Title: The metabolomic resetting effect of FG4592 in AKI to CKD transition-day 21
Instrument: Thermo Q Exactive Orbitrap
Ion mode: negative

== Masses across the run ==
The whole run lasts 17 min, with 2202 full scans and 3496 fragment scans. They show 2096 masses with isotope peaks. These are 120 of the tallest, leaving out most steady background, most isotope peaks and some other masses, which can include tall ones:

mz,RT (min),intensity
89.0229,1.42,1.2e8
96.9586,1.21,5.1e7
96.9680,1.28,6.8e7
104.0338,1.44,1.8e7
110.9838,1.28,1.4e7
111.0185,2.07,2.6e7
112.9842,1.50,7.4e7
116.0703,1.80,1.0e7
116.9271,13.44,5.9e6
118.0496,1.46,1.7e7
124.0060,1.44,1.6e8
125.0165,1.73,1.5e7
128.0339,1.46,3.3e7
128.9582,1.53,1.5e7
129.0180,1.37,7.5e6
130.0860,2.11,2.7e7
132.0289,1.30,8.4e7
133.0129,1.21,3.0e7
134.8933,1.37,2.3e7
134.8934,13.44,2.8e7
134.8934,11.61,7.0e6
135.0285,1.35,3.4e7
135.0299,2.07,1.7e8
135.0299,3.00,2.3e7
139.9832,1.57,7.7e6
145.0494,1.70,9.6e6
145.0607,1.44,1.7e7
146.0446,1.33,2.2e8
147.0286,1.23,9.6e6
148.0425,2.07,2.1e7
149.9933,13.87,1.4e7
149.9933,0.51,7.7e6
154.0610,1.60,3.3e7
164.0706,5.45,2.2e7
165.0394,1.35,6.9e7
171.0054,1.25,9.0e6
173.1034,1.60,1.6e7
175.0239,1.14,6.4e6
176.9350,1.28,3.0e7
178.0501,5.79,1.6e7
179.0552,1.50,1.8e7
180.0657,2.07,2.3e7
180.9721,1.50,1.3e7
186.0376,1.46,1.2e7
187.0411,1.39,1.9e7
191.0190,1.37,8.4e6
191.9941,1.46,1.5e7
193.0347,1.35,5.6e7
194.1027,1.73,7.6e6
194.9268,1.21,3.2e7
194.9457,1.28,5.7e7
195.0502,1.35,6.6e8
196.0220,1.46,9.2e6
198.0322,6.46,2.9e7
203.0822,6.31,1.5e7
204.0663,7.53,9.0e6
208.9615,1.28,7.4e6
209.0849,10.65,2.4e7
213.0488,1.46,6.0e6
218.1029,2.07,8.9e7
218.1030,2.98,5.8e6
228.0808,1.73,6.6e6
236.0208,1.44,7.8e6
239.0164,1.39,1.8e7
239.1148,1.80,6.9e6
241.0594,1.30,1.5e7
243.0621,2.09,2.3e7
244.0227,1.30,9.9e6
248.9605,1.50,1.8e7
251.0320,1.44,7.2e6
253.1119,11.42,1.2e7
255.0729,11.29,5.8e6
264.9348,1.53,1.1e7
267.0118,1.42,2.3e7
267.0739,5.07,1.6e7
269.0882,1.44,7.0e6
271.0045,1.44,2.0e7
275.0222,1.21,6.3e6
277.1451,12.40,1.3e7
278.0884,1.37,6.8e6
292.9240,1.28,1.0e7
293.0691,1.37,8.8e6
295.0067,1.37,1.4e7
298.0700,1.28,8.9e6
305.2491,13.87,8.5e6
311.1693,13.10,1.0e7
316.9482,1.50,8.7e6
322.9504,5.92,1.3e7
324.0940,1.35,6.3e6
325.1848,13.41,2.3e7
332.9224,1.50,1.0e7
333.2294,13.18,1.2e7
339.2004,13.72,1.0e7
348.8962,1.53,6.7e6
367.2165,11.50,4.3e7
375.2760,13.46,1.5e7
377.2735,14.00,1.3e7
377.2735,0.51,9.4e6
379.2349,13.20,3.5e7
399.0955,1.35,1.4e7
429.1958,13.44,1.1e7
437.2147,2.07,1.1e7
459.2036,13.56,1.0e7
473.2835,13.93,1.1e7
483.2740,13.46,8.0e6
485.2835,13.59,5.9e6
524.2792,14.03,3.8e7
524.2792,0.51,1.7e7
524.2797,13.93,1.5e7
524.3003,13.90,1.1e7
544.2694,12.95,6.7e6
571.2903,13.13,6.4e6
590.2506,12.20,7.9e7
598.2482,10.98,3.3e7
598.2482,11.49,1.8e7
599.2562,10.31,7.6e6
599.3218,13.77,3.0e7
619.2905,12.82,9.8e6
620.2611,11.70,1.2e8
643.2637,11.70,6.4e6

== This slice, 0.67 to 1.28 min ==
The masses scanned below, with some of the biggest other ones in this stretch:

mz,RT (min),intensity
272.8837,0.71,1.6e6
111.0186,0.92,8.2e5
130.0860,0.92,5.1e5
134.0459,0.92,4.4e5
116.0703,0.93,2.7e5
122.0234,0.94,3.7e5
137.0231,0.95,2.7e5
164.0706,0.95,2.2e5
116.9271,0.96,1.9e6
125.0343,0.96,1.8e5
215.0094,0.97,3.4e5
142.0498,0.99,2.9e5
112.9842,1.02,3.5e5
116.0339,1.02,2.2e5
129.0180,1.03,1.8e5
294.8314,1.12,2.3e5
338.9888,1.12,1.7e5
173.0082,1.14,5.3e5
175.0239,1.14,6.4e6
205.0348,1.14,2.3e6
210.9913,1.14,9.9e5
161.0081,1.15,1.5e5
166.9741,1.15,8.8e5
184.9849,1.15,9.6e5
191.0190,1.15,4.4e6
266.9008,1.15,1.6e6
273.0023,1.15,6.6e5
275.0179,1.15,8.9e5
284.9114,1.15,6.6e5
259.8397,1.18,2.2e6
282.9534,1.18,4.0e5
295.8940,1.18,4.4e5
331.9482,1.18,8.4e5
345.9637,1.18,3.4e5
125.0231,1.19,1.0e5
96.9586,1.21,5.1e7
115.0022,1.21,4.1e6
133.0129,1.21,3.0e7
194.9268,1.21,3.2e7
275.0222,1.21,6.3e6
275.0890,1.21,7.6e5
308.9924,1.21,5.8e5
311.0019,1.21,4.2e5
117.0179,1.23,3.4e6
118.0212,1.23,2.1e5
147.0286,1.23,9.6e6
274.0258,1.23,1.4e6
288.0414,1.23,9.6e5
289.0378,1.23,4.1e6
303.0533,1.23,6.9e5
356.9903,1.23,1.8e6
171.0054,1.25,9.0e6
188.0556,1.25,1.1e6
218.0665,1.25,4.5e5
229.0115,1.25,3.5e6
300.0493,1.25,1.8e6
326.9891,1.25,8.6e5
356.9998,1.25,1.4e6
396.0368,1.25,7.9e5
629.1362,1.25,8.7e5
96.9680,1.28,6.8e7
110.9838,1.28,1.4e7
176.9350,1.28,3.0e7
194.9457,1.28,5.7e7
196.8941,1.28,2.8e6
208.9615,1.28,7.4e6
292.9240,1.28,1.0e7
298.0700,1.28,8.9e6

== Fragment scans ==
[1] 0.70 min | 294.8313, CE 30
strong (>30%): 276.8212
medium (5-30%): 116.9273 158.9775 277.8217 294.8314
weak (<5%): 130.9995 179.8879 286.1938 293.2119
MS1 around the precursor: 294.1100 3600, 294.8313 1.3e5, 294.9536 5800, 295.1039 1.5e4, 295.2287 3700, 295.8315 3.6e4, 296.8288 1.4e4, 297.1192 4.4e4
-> Reads as inorganic or metal-containing ion.

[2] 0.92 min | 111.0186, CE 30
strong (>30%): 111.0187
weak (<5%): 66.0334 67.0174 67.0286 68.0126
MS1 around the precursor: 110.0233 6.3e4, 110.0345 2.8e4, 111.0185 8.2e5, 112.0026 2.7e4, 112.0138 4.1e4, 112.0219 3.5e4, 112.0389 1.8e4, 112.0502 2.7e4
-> Ion C4H3N2O2-, likely [M-H]- of C4H4N2O2; structure open.

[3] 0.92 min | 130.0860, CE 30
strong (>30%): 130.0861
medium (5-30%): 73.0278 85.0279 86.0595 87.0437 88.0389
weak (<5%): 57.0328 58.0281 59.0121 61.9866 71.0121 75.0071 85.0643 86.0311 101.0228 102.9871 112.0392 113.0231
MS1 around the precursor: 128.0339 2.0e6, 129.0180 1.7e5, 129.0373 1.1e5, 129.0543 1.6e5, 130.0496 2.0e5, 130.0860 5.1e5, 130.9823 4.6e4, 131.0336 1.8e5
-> Ion C6H12NO2-, likely [M-H]- of C6H13NO2; structure open.
Assigned peaks: 57.0328 = C3H5O- loss of C3H7NO; 58.0281 = C2H4NO- loss of C4H8O; 59.0121 = C2H3O2- loss of C4H9N; 71.0121 = C3H3O2- loss of C3H9N; 73.0278 = C3H5O2- loss of C3H7N; 85.0279 = C4H5O2- loss of C2H7N; 85.0643 = C5H9O- loss of CH3NO; 86.0595 = C4H8NO- loss of C2H4O; 87.0437 = C4H7O2- loss of C2H5N; 88.0389 = C3H6NO2- loss of C3H6; 130.0861 = C6H12NO2- (precursor)

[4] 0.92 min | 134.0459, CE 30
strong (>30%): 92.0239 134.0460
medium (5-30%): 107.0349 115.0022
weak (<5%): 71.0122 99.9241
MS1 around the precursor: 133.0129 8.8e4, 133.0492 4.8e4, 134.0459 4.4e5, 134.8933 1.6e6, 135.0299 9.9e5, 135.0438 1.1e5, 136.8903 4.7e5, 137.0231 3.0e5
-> Ion formula C5H4N5-; adduct and structure open. This scan alone may not settle the call.
Assigned peaks: 92.0239 = C4H2N3- loss of CH2N2; 107.0349 = C4H3N4- loss of HCN; 134.0460 = C5H4N5- (precursor)

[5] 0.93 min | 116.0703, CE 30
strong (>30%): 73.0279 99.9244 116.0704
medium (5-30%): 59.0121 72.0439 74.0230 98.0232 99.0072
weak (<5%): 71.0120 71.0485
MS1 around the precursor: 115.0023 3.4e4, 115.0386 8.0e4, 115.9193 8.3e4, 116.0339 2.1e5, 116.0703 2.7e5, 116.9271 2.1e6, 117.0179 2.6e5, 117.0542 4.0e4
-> Ion C5H10NO2-, likely [M-H]- of C5H11NO2; structure open. The spectrum may be mixed.

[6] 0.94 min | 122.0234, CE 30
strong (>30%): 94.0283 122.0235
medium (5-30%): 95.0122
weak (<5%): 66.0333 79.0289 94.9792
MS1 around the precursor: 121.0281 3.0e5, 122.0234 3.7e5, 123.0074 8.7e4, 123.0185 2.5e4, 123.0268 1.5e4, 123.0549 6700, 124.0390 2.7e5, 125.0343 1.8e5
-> Ion C6H4NO2-, likely [M-H]- of C6H5NO2; structure open.
Assigned peaks: 66.0333 = C4H4N- loss of C2O2; 94.0283 = C5H4NO- loss of CO; 95.0122 = C5H3O2- loss of HCN; 122.0235 = C6H4NO2- (precursor)

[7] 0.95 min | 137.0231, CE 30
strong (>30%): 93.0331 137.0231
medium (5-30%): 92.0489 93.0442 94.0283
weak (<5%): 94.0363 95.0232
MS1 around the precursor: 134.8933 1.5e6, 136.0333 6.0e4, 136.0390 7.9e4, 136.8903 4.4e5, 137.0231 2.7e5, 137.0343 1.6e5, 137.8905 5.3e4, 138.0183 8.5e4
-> Neutral losses: CO2 to 93.0331. Formula candidates: C7H5O3-, score 0.76. Top candidate: [M-H]- of C7H6O3. The spectrum may be mixed.

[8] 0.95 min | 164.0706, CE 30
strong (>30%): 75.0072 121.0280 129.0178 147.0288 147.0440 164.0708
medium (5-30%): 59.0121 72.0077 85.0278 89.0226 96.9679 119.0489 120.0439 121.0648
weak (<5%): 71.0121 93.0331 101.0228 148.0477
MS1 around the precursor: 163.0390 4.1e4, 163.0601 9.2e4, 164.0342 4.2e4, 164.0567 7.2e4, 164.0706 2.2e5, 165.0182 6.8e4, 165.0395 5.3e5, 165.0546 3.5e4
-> Likely Phenylalanine, NC(Cc1ccccc1)C(=O)O or a close isomer (C9H11NO2, [M-H]-). Likely class: Carboxylic acids and derivatives.
Assigned peaks: 59.0121 = C2H3O2-; 71.0121 = C3H3O2- loss of C6H7N; 72.0077 = C2H2NO2- loss of C7H8; 85.0278 = C4H5O2- loss of C5H5N; 93.0331 = C6H5O- loss of C3H5NO; 119.0489 = C8H7O- loss of CH3NO; 120.0439 = C7H6NO- loss of C2H4O; 121.0280 = C7H5O2- loss of C2H5N; 121.0648 = C8H9O- loss of HNCO; 147.0440 = C9H7O2- loss of NH3; 164.0708 = C9H10NO2- (precursor)
Structure candidates for C9H11NO2 [M-H]-, most likely first: Phenylalanine, NC(Cc1ccccc1)C(=O)O, p=48%; something else, p=52%

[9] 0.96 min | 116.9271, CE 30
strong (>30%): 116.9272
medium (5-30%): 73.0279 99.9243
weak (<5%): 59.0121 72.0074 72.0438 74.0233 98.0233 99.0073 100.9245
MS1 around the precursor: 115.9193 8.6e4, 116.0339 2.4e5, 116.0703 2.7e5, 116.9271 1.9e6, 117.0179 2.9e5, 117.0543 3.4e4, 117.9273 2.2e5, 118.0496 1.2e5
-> Unassigned.

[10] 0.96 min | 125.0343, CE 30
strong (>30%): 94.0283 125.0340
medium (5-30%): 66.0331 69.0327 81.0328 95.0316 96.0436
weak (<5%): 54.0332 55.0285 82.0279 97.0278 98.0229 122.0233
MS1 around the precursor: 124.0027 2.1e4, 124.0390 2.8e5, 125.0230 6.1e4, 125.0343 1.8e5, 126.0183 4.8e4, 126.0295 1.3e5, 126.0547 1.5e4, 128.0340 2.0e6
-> Ion C5H5N2O2-, likely [M-H]- of C5H6N2O2; structure open.

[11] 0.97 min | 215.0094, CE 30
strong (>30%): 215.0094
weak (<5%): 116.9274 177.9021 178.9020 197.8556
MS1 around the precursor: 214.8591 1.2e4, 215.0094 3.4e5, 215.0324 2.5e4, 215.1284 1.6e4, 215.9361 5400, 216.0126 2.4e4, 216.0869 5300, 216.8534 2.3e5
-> Reads as inorganic or metal-containing ion.

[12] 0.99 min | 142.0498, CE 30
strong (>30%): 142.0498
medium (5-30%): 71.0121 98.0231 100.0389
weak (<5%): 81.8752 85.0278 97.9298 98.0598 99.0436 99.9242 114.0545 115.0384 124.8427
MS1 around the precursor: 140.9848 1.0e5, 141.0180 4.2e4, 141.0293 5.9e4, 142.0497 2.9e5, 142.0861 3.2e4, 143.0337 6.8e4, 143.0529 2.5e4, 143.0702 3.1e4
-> Ion formula probably C6H8NO3-.
Assigned peaks: 71.0121 = C3H3O2- loss of C3H5NO; 85.0278 = C4H5O2- loss of C2H3NO; 98.0231 = C4H4NO2- loss of C2H4O; 98.0598 = C5H8NO- loss of CO2; 99.0436 = C5H7O2- loss of HNCO; 100.0389 = C4H6NO2- loss of C2H2O; 114.0545 = C5H8NO2- loss of CO; 115.0384 = C5H7O3- loss of HCN; 142.0498 = C6H8NO3- (precursor)

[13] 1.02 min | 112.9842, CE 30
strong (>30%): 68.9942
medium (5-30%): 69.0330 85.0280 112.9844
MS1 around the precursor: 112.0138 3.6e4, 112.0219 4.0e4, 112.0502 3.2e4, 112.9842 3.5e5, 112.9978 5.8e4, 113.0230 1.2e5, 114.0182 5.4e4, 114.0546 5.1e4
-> [M-H]- of C2HF3O2, probably Trifluoroacetic acid, O=C(O)C(F)(F)F. Likely class: Carboxylic acids and derivatives.
Assigned peaks: 68.9942 = CF3- loss of CO2; 112.9844 = C2F3O2- (precursor)
Structure candidates for C2HF3O2 [M-H]-, most likely first: Trifluoroacetic acid, O=C(O)C(F)(F)F, p=81%; something else, p=19%

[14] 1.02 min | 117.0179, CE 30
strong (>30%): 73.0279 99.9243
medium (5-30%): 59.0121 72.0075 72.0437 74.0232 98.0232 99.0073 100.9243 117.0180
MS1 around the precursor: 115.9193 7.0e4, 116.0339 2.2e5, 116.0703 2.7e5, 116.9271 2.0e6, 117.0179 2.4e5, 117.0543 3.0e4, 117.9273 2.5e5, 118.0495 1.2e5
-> Ion C4H5O4-, likely [M-H]- of C4H6O4; structure open. The spectrum may be mixed.

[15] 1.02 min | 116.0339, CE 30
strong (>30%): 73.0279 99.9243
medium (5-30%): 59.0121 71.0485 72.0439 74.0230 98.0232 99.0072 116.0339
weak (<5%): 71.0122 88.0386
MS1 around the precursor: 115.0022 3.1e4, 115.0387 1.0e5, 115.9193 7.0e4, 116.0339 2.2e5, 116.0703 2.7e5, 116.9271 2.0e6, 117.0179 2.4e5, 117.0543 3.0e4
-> Ion C4H6NO3-, likely [M-H]- of C4H7NO3; structure open. The spectrum may be mixed.

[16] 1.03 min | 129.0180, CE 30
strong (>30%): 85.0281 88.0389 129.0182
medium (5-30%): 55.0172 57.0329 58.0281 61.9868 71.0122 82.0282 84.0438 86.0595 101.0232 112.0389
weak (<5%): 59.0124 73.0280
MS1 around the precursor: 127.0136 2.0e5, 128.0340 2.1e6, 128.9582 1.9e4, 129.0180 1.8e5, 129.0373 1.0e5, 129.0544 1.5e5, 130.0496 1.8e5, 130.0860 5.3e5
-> Neutral losses: CO2 to 85.0281. Small ions: 71.0122 C3H3O2-, 57.0329 C3H5O-, 55.0172 C3H3O-. The spectrum may be mixed.

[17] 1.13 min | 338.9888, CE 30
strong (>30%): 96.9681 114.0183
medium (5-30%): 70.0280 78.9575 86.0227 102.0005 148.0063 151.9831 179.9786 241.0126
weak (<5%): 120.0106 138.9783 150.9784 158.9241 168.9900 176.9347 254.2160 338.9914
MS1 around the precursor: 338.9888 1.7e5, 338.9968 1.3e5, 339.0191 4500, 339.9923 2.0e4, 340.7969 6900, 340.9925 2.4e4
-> Ion C6H13O12P2-, likely [M-H]- of C6H14O12P2; structure open. Likely class: Organooxygen compounds.
Assigned peaks: 78.9575 = O3P-; 96.9681 = H2O4P-
Structure candidates for C6H14O12P2 [M-H]-, most likely first: 1,6-di-O-phosphono-fructose, O=C(COP(=O)(O)O)C(O)C(O)C(O)COP(=O)(O)O, p=23%; Fructose 2,6-bisphosphate, O=P(O)(O)OCC1OC(CO)(OP(=O)(O)O)C(O)C1O, p=16%; Fosfructose, O=P(O)(O)OCC1OC(O)(COP(=O)(O)O)C(O)C1O, p=14%; O=P(O)(O)OCC1OC(O)(CO)C(OP(=O)(O)O)C1O, p=11%; O=CC(O)(COP(=O)(O)O)C(O)C(O)COP(=O)(O)O, p=5%; something else, p=31%

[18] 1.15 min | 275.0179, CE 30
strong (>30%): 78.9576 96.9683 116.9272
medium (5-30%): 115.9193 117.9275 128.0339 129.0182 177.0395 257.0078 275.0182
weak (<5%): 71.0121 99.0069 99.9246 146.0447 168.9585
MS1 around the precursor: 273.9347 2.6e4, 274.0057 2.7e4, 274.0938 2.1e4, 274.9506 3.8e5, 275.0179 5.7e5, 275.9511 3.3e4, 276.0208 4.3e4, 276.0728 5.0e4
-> Ion C6H12O10P-, likely [M-H]- of C6H13O10P; structure open. Likely class: Organooxygen compounds.
Assigned peaks: 78.9576 = O3P-; 96.9683 = H2O4P-; 129.0182 = C5H5O4-; 177.0395 = C6H9O6- loss of H3PO4

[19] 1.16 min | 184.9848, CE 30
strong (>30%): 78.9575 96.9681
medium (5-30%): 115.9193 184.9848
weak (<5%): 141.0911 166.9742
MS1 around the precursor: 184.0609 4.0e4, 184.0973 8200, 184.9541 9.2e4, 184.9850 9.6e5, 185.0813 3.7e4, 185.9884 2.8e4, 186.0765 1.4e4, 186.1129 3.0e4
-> Ion formula C3H6O7P-; adduct and structure open.
Assigned peaks: 78.9575 = O3P-; 96.9681 = H2O4P- loss of C3H4O3; 184.9848 = C3H6O7P- (precursor)

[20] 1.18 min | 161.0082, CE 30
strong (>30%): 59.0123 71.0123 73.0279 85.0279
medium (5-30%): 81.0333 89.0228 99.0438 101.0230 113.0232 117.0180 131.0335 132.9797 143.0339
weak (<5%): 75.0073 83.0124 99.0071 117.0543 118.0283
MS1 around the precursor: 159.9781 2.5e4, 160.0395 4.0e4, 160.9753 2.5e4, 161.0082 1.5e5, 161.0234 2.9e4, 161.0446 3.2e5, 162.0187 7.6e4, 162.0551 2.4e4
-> Ion formula C5H5O6-; adduct and structure open.
Assigned peaks: 59.0123 = C2H3O2-; 71.0123 = C3H3O2- loss of C2H2O4; 73.0279 = C3H5O2- loss of C2O4; 89.0228 = C3H5O3- loss of C2O3; 117.0180 = C4H5O4- loss of CO2

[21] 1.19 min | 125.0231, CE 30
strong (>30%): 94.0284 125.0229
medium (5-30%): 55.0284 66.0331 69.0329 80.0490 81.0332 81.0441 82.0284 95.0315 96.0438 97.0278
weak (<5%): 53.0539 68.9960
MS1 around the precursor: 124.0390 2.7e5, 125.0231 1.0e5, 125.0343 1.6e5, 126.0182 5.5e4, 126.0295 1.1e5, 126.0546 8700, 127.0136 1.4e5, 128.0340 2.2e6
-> Ion C6H5O3-, likely [M-H]- of C6H6O3; structure open. The spectrum may be mixed.

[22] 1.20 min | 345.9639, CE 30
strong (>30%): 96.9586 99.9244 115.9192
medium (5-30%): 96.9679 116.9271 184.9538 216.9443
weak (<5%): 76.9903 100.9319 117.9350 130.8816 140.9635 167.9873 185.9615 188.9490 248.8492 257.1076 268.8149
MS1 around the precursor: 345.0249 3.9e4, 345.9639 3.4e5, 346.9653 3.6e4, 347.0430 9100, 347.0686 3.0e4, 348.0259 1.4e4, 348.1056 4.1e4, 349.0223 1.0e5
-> Reads as inorganic or metal-containing ion.

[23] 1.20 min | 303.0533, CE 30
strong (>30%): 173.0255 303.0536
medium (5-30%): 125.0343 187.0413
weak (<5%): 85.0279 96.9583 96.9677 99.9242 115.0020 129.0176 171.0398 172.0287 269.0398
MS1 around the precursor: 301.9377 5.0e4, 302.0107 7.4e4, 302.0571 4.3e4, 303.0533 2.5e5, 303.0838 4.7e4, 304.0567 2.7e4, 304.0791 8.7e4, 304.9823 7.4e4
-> Ion formula probably C11H12NO9-. What was isolated is the M+1 isotope of that ion.

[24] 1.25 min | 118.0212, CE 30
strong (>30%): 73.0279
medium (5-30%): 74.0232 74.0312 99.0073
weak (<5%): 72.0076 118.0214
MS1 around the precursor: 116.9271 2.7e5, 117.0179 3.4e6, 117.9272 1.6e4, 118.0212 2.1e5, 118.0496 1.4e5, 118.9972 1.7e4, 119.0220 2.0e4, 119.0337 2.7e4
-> No annotation.

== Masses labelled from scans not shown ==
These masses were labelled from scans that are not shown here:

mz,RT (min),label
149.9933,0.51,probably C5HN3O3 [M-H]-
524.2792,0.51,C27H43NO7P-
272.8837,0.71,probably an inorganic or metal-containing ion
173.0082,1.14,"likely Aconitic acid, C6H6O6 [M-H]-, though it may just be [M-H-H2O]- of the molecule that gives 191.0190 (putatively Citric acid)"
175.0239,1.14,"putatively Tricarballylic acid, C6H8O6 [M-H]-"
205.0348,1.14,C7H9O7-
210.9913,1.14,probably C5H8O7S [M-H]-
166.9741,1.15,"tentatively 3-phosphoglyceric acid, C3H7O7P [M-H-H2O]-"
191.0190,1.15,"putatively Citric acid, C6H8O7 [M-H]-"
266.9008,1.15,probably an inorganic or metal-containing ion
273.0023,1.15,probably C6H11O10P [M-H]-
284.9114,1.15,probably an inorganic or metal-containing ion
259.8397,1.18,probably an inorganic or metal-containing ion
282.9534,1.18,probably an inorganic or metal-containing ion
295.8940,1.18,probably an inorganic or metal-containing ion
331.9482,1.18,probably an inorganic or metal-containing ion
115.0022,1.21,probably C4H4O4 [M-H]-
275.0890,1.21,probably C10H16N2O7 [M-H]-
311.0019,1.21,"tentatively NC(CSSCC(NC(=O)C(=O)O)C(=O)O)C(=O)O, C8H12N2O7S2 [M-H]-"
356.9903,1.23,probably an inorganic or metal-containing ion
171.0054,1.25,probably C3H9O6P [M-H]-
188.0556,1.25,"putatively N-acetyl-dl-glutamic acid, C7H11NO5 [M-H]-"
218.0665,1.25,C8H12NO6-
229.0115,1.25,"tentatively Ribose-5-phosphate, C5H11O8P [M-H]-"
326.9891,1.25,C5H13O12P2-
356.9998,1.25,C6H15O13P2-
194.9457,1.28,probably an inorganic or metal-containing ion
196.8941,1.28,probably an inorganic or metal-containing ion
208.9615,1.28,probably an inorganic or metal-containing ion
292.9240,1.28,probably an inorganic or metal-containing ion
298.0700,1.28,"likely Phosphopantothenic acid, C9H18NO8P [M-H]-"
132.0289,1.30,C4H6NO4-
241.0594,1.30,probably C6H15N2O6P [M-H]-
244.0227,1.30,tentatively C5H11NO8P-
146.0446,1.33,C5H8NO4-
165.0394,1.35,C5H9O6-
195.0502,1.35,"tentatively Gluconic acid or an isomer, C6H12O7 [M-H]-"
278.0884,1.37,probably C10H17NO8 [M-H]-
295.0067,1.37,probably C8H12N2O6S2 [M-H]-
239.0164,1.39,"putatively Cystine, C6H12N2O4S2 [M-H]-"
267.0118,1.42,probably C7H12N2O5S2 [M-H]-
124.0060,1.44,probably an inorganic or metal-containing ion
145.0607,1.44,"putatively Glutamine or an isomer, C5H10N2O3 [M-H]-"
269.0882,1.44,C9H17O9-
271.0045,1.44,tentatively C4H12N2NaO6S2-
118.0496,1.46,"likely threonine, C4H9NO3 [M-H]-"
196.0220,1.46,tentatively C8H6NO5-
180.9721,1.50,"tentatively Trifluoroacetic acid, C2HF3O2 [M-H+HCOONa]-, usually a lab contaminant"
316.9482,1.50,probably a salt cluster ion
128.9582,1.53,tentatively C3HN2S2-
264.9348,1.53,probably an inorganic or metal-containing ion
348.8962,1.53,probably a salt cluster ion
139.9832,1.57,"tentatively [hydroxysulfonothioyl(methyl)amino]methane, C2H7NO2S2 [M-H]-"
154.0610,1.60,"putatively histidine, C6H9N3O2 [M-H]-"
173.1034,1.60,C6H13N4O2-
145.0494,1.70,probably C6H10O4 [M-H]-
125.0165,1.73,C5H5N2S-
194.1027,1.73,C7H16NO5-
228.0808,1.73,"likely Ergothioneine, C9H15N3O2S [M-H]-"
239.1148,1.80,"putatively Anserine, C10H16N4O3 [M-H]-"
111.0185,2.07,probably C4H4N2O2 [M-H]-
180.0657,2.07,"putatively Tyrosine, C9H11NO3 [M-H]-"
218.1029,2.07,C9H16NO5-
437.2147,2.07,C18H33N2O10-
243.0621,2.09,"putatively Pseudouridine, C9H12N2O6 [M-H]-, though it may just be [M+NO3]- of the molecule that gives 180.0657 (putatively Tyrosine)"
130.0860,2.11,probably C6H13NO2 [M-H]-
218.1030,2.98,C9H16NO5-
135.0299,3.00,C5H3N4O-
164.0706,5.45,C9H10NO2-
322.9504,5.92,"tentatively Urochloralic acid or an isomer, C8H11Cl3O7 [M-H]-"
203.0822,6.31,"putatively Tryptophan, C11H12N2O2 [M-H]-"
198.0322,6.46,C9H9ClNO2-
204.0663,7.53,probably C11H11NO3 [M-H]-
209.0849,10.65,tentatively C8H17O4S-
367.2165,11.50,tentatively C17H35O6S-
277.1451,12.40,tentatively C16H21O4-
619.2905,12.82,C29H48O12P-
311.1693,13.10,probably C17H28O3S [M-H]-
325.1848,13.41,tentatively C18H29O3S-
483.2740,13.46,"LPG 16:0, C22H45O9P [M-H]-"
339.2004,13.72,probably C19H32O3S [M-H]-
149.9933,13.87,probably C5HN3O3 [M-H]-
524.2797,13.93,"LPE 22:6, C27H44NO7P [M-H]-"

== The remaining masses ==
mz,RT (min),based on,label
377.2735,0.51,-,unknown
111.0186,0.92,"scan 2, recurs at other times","probably C4H4N2O2 [M-H]- (perhaps background, or a peak's tail)"
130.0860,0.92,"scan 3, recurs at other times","probably C6H13NO2 [M-H]- (perhaps background, or a peak's tail)"
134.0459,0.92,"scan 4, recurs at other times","probably C5H4N5- (perhaps background, or a peak's tail)"
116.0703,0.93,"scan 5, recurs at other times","probably C5H11NO2 [M-H]- (the spectrum may be mixed) (perhaps background, or a peak's tail)"
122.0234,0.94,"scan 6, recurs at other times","probably C6H5NO2 [M-H]- (perhaps background, or a peak's tail)"
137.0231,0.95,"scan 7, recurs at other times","unknown (perhaps background, or a peak's tail)"
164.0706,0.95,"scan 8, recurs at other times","likely Phenylalanine or an isomer, C9H11NO2 [M-H]- (perhaps background, or a peak's tail)"
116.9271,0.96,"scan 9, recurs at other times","unknown (perhaps background, or a peak's tail)"
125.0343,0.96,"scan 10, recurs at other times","probably C5H6N2O2 [M-H]- (perhaps background, or a peak's tail)"
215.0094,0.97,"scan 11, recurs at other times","probably an inorganic or metal-containing ion (perhaps background, or a peak's tail)"
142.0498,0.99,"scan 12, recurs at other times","tentatively C6H8NO3- (perhaps background, or a peak's tail)"
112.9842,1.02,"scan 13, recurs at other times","likely Trifluoroacetic acid, C2HF3O2 [M-H]-, usually a lab contaminant (perhaps background, or a peak's tail)"
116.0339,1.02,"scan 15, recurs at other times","probably C4H7NO3 [M-H]- (the spectrum may be mixed) (perhaps background, or a peak's tail)"
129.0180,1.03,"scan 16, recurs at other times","unknown (perhaps background, or a peak's tail)"
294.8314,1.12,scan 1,probably an inorganic or metal-containing ion
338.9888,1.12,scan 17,probably C6H14O12P2 [M-H]-
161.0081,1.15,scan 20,C5H5O6-
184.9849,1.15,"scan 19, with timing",probably [M-H]- of the molecule that gives 166.9741 (tentatively 3-phosphoglyceric acid)
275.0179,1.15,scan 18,probably C6H13O10P [M-H]-
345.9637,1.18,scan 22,probably an inorganic or metal-containing ion
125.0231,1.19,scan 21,probably C6H6O3 [M-H]- (the spectrum may be mixed)
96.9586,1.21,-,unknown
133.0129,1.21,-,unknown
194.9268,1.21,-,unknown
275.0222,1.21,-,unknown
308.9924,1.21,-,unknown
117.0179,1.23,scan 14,probably C4H6O4 [M-H]- (the spectrum may be mixed)
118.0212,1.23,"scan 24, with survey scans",probably an isotope peak of 117.0179
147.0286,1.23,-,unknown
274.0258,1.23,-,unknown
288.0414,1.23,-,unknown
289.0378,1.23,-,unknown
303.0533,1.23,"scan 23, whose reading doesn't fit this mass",unknown
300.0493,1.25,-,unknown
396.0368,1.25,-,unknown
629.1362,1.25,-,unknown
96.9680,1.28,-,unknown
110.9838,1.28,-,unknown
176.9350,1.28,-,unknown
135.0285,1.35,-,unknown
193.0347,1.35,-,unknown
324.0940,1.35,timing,probably [M+HCOO]- of the molecule that gives 278.0884 (C10H17NO8)
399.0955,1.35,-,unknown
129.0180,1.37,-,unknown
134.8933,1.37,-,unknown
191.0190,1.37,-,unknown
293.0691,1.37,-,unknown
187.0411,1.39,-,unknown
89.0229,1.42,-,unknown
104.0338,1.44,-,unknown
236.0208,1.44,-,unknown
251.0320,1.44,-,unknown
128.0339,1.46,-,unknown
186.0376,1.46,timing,probably [M-H+HCOONa]- of the molecule that gives 118.0496 (likely threonine)
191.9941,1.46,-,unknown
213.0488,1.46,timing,probably [M-H+HCOONa]- of the molecule that gives 145.0607 (putatively Glutamine or an isomer)
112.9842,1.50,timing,"probably [M-H]- of the molecule that gives 180.9721 (tentatively Trifluoroacetic acid), usually a lab contaminant"
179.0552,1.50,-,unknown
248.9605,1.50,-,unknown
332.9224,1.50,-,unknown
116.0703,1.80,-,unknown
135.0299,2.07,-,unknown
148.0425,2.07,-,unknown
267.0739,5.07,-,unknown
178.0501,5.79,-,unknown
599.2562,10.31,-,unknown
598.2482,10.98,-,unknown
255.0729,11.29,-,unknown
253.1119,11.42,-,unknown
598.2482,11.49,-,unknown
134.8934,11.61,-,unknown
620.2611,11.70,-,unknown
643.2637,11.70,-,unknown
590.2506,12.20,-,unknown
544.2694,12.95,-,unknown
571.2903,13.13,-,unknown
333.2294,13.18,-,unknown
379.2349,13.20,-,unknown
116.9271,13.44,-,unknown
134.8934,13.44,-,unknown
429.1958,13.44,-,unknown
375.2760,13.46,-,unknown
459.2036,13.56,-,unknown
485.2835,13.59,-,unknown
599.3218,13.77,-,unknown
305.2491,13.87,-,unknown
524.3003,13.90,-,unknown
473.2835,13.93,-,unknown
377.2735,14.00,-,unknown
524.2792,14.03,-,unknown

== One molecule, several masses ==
- At 1.15 min, 2 masses probably come from one molecule, tentatively 3-phosphoglyceric acid (C3H7O7P): 166.9741 [M-H-H2O]- and 184.9849 [M-H]-.
- At 1.37 min, 2 masses probably come from one molecule, C10H17NO8: 278.0884 [M-H]- and 324.0940 [M+HCOO]-.
- At 1.44 min, 2 masses probably come from one molecule, putatively Glutamine or an isomer (C5H10N2O3): 145.0607 [M-H]- and 213.0488 [M-H+HCOONa]-.
- At 1.46 min, 2 masses probably come from one molecule, likely threonine (C4H9NO3): 118.0496 [M-H]- and 186.0376 [M-H+HCOONa]-.
- At 1.50 min, 2 masses probably come from one molecule, tentatively Trifluoroacetic acid (C2HF3O2), usually a lab contaminant: 180.9721 [M-H+HCOONa]- and 112.9842 [M-H]-.